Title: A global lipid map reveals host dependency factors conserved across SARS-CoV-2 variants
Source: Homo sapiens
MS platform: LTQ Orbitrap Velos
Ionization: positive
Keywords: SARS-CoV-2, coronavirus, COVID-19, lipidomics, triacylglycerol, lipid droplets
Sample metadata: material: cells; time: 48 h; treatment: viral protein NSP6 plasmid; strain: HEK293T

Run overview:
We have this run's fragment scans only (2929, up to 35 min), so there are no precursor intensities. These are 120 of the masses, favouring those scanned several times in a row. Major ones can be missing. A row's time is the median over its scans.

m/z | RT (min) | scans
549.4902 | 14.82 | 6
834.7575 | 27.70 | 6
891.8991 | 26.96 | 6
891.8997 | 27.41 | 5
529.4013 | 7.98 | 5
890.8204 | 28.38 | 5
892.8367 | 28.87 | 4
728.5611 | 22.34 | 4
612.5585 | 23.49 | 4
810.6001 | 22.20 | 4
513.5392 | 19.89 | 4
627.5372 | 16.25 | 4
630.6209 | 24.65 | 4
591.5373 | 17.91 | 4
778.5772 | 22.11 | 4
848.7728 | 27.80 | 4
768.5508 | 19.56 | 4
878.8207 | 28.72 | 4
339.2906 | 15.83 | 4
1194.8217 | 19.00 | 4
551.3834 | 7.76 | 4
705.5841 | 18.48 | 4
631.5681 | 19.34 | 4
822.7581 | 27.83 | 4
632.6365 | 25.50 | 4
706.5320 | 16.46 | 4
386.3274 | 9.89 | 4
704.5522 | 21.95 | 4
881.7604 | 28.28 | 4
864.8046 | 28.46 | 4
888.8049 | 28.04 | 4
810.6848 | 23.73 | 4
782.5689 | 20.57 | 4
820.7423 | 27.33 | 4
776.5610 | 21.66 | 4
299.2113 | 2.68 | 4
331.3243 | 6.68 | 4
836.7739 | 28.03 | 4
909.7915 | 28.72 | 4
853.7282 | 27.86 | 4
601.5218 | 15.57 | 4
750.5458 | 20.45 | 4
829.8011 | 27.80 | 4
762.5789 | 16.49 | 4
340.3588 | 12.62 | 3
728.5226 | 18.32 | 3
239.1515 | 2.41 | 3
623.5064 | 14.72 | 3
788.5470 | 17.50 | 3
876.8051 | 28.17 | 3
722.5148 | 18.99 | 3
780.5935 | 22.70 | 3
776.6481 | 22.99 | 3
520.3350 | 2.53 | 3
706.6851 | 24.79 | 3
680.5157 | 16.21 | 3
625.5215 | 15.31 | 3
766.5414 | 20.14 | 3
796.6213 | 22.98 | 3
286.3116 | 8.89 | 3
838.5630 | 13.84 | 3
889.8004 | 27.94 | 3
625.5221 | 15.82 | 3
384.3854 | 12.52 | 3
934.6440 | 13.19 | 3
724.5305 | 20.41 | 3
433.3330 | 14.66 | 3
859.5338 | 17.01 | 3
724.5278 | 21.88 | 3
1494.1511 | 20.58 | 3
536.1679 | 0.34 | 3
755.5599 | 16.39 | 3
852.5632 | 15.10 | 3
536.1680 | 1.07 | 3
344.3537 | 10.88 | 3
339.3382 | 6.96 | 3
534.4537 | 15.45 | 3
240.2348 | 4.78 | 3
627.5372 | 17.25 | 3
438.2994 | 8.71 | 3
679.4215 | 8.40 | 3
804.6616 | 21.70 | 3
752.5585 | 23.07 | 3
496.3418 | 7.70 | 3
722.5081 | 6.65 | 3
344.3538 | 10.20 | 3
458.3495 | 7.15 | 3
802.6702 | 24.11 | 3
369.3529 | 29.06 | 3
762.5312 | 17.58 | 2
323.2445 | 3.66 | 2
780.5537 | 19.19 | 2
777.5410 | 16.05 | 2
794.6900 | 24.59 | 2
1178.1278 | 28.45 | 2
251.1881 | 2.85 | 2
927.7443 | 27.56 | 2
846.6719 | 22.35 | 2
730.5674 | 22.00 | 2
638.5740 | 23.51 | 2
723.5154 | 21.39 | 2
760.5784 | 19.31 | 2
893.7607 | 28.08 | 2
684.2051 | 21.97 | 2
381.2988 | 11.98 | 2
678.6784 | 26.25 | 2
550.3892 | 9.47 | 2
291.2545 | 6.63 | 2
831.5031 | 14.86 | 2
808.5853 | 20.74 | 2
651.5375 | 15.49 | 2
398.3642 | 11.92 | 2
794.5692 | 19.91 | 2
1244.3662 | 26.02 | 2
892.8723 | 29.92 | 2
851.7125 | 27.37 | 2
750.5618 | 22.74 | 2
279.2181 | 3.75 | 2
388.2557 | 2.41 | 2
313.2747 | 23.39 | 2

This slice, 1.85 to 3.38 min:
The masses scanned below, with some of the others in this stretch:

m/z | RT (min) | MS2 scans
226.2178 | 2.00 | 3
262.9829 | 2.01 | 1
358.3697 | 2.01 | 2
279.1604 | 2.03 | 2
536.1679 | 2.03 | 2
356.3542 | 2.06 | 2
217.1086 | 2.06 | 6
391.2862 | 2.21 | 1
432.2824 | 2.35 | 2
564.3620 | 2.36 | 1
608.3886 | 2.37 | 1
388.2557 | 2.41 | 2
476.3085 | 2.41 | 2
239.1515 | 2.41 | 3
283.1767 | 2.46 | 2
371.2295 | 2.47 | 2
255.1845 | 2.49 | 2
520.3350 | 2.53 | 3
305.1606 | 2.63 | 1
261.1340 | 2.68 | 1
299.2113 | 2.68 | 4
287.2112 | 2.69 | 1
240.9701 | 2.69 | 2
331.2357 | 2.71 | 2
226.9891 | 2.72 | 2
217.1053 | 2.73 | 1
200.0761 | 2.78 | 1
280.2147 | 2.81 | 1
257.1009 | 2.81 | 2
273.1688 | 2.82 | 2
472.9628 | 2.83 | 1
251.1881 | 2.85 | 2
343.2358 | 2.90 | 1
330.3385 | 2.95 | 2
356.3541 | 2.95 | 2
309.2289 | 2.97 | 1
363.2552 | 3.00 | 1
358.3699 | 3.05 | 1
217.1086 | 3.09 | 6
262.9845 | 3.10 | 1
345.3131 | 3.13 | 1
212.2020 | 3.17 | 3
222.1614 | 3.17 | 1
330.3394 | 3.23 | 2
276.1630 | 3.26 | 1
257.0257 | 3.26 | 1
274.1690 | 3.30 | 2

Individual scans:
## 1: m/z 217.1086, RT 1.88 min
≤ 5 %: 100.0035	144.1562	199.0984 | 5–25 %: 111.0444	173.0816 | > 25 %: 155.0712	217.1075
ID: Losses from the precursor: H2O to 199.0984. Candidate ion formulas, none certain: C10H17O5+, score 0.64. If right, neutral C10H16O5, [M+H]+. If C10H17O5+: fragment formulas: 173.0816 C8H13O4+, 155.0712 C8H11O3+, 111.0444 C6H7O2+.

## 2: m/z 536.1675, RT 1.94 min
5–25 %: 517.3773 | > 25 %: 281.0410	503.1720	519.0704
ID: Reads as siloxane background ion. A better scan would help confirm this.

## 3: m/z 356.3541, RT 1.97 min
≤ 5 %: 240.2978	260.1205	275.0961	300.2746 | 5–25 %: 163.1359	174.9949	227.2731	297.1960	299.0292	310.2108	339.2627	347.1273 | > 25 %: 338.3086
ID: Tentative composition C22H46NO2+. Much of the strong signal is not assigned to this ion.

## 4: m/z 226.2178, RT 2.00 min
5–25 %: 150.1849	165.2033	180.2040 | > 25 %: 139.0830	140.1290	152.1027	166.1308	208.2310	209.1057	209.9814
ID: Tentative composition C14H28NO+. A better scan would help confirm this. Much of the strong signal is not assigned to this ion.

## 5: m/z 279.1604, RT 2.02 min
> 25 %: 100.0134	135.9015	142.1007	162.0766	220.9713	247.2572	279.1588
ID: Composition C16H23O4+; not identified further. A better scan would help confirm this.

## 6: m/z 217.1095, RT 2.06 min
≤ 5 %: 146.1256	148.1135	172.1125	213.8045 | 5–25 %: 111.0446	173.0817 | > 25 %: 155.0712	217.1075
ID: Small ions: 173.0817 C8H13O4+, 172.1125 C12H14N+, 155.0712 C8H11O3+, 111.0446 C6H7O2+.

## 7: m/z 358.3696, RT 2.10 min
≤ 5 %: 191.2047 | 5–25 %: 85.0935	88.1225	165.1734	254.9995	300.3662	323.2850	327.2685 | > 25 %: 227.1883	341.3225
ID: Composition C22H48NO2+; not identified further. A better scan would help confirm this. Much of the strong signal is not assigned to this ion.

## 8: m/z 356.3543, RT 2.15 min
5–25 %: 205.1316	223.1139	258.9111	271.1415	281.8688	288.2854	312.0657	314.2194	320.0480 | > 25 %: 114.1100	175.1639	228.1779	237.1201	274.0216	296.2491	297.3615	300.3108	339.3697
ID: Tentative composition C22H46NO2+. A better scan would help confirm this. Much of the strong signal is not assigned to this ion.

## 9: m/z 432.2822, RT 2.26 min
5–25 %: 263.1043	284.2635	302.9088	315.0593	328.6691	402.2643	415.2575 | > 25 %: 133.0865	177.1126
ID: [M+NH4]+ of C18H38O10, probably Nonaethylene glycol, OCCOCCOCCOCCOCCOCCOCCOCCOCCO.
Peak formulas, by exact mass: 177.1126 = C8H17O4+; 133.0865 = C6H13O3+
Possible structures for C18H38O10 [M+NH4]+ (probability): Nonaethylene glycol, OCCOCCOCCOCCOCCOCCOCCOCCOCCO, p=0.89; none of these, p=0.11

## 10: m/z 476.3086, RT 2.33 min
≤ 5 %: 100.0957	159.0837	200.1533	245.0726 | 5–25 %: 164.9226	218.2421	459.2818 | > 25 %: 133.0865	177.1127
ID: [M+NH4]+ of C20H42O11, probably decaethylene glycol, OCCOCCOCCOCCOCCOCCOCCOCCOCCOCCO.
Peak formulas, by exact mass: 459.2818 = C20H43O11+ loss of NH3; 177.1127 = C8H17O4+; 133.0865 = C6H13O3+
Possible structures for C20H42O11 [M+NH4]+ (probability): decaethylene glycol, OCCOCCOCCOCCOCCOCCOCCOCCOCCOCCO, p=0.88; none of these, p=0.12

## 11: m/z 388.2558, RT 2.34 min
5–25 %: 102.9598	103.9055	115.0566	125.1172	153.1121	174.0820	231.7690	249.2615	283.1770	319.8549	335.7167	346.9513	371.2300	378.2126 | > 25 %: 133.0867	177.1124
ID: [M+NH4]+ of C16H34O9, probably Octaethylene glycol, OCCOCCOCCOCCOCCOCCOCCOCCO. A better scan would help confirm this.
Peak formulas, by exact mass: 371.2300 = C16H35O9+ loss of NH3; 283.1770 = C12H27O7+ loss of C4H11NO2; 177.1124 = C8H17O4+; 133.0867 = C6H13O3+
Possible structures for C16H34O9 [M+NH4]+ (probability): Octaethylene glycol, OCCOCCOCCOCCOCCOCCOCCOCCO, p=0.73; none of these, p=0.27

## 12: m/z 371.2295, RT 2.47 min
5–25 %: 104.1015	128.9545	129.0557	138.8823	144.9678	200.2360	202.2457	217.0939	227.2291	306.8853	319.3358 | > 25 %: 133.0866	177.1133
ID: Elutes with scan 11, and together they fit one molecule, C16H34O9, as [M+NH4]+ there and [M+H]+ here. The ion is then C16H35O9+.

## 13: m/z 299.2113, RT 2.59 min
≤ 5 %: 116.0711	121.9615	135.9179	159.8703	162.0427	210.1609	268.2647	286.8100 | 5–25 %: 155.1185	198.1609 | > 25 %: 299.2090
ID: Small ions: 155.1185 C8H15N2O+.

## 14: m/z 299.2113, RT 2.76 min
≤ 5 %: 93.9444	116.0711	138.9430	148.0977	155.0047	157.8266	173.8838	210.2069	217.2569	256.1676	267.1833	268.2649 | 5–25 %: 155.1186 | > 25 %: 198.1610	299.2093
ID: Small ions: 155.1186 C8H15N2O+.

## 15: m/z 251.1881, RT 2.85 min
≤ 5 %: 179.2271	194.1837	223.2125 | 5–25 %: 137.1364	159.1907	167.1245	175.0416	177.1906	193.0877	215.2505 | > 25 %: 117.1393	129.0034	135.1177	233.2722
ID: Small ions: 117.1393 C6H17N2+.

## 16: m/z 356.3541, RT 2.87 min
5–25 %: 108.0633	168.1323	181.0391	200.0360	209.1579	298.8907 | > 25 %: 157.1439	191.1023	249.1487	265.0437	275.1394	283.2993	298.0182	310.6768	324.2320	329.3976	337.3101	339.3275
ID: Tentative composition C22H46NO2+. Much of the strong signal is not assigned to this ion.

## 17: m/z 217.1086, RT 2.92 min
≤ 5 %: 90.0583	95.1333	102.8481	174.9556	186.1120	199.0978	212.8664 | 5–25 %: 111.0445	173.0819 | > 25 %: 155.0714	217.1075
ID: Tentative composition C10H17O5+. A better scan would help confirm this.
Peak formulas, by exact mass: 217.1075 = precursor; 199.0978 = C10H15O4+ loss of H2O; 173.0819 = C8H13O4+ loss of C2H4O; 155.0714 = C8H11O3+ loss of C2H6O2; 111.0445 = C6H7O2+ loss of C4H10O3
Possible structures (probability): Lactone G (AA-DEG), O=C1CCCCC(=O)OCCOCCO1 as [M+H]+, p=0.42; bis(2-hydroxyethyl) hexanedioate, O=C(CCCCC(=O)OCCO)OCCO as [M+H-H2O]+, p=0.05; 6-[2-(2-hydroxyethoxy)ethoxy]-6-oxohexanoic acid, O=C(O)CCCCC(=O)OCCOCCO as [M+H-H2O]+, p=0.04; none of these, p=0.49

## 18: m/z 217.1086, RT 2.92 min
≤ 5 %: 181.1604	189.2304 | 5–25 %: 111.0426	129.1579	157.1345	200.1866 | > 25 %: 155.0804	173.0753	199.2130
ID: Tentative composition C10H17O5+. A better scan would help confirm this. Much of the strong signal is not assigned to this ion.

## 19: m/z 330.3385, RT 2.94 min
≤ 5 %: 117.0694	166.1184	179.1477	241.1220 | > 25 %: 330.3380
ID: Tentative composition C20H44NO2+.

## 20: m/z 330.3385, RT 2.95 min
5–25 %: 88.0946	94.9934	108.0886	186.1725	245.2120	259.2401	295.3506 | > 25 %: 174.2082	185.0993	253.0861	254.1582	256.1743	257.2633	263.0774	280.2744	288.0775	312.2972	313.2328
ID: Tentative composition C20H44NO2+. A better scan would help confirm this. Much of the strong signal is not assigned to this ion.

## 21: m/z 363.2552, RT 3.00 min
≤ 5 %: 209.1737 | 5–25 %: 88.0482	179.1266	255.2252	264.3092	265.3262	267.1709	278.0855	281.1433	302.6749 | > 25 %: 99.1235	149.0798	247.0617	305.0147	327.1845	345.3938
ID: Tentative composition C22H35O4+. A better scan would help confirm this. Much of the strong signal is not assigned to this ion.

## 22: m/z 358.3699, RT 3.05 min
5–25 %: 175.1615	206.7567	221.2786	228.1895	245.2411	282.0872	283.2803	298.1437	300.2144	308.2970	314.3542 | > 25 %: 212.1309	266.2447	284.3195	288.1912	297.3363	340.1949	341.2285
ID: Tentative composition C22H48NO2+. A better scan would help confirm this. Much of the strong signal is not assigned to this ion.

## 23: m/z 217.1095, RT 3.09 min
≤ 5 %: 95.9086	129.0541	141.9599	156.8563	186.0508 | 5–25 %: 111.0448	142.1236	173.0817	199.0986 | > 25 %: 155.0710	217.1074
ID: Losses from the precursor: H2O to 199.0986. Small ions: 173.0817 C8H13O4+, 155.0710 C8H11O3+, 142.1236 C8H16NO+, 111.0448 C6H7O2+.

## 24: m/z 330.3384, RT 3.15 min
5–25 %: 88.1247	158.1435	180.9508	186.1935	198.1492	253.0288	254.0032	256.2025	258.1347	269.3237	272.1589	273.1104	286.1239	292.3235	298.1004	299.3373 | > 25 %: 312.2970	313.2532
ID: Tentative composition C20H44NO2+. Much of the strong signal is not assigned to this ion.

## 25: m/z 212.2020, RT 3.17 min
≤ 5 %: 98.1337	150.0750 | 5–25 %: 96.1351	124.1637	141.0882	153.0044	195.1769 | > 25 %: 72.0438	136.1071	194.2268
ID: Ion C13H26NO+, likely [M+H]+ of C13H25NO; structure open. Much of the strong signal is not assigned to this ion.

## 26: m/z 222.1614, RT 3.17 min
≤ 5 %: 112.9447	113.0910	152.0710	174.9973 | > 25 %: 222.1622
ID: Tentative composition C12H20N3O+. A better scan would help confirm this.

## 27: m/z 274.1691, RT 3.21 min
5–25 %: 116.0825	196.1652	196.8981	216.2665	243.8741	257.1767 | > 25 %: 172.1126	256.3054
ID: Small ions: 116.0825 C4H10N3O+.

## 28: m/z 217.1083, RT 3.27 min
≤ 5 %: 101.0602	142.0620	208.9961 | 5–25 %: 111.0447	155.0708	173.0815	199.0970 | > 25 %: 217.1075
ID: Ion C10H17O5+; neutral C10H16O5, RDBE 3; structure open.
Peak formulas, by exact mass: 217.1075 = precursor; 199.0970 = C10H15O4+ loss of H2O; 173.0815 = C8H13O4+ loss of C2H4O; 155.0708 = C8H11O3+ loss of C2H6O2; 111.0447 = C6H7O2+ loss of C4H10O3; 101.0602 = C5H9O2+ loss of C5H8O3

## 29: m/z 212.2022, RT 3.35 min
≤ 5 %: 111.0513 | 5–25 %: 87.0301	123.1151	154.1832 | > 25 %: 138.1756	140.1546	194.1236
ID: Tentative composition C13H26NO+. A better scan would help confirm this. Much of the strong signal is not assigned to this ion.

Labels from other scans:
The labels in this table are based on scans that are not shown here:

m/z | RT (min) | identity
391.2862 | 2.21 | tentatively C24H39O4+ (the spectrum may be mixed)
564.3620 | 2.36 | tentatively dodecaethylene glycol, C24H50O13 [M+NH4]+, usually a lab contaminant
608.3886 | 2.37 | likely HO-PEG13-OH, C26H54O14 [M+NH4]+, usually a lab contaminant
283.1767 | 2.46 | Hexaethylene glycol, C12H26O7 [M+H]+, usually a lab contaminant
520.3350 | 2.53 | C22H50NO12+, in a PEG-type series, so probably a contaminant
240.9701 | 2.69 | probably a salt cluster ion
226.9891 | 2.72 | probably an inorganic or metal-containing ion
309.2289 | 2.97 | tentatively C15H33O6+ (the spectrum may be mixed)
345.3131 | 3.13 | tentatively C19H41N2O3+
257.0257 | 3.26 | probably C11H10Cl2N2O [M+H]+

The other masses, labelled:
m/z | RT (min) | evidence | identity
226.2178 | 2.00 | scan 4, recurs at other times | tentatively C14H28NO+ (the spectrum may be mixed) (perhaps background, or a peak's tail)
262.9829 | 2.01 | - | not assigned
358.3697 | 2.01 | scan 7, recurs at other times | probably C22H48NO2+ (the spectrum may be mixed) (perhaps background, or a peak's tail)
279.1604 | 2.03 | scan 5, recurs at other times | probably C16H23O4+ (perhaps background, or a peak's tail)
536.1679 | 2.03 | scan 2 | probably a siloxane background ion
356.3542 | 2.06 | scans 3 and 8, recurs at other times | tentatively C22H46NO2+ (the spectrum may be mixed) (perhaps background, or a peak's tail)
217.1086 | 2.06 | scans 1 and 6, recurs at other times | not assigned (perhaps background, or a peak's tail)
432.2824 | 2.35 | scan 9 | likely Nonaethylene glycol, C18H38O10 [M+NH4]+, usually a lab contaminant
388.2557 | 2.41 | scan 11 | likely Octaethylene glycol, C16H34O9 [M+NH4]+, usually a lab contaminant
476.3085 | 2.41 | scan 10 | likely decaethylene glycol, C20H42O11 [M+NH4]+, usually a lab contaminant
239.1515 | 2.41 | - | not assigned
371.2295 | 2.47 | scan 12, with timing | probably [M+H]+ of the molecule that gives 388.2557 (likely Octaethylene glycol), usually a lab contaminant
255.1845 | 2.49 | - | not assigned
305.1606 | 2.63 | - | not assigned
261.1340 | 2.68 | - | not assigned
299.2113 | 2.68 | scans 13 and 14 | not assigned
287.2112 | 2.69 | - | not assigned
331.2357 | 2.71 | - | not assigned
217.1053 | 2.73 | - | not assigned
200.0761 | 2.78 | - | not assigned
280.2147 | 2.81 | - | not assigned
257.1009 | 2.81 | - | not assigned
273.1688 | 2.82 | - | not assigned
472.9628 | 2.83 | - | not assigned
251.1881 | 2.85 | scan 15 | not assigned
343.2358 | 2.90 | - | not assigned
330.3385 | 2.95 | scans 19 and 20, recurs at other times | tentatively C20H44NO2+ (perhaps background, or a peak's tail)
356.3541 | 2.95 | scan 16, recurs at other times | tentatively C22H46NO2+ (the spectrum may be mixed) (perhaps background, or a peak's tail)
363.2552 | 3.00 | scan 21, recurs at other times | tentatively C22H35O4+ (the spectrum may be mixed) (perhaps background, or a peak's tail)
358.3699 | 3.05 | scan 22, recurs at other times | tentatively C22H48NO2+ (the spectrum may be mixed) (perhaps background, or a peak's tail)
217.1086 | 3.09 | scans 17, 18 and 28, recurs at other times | tentatively C10H17O5+ (perhaps background, or a peak's tail)
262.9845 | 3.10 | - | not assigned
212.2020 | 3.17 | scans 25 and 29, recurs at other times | probably C13H25NO [M+H]+ (the spectrum may be mixed) (perhaps background, or a peak's tail)
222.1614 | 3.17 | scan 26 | tentatively C12H20N3O+
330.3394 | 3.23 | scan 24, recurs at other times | tentatively C20H44NO2+ (the spectrum may be mixed) (perhaps background, or a peak's tail)
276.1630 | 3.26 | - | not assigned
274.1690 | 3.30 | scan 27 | not assigned

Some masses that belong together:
- At 2.41 min, 2 masses probably come from one molecule, likely Octaethylene glycol (C16H34O9), usually a lab contaminant: 388.2557 [M+NH4]+ and 371.2295 [M+H]+.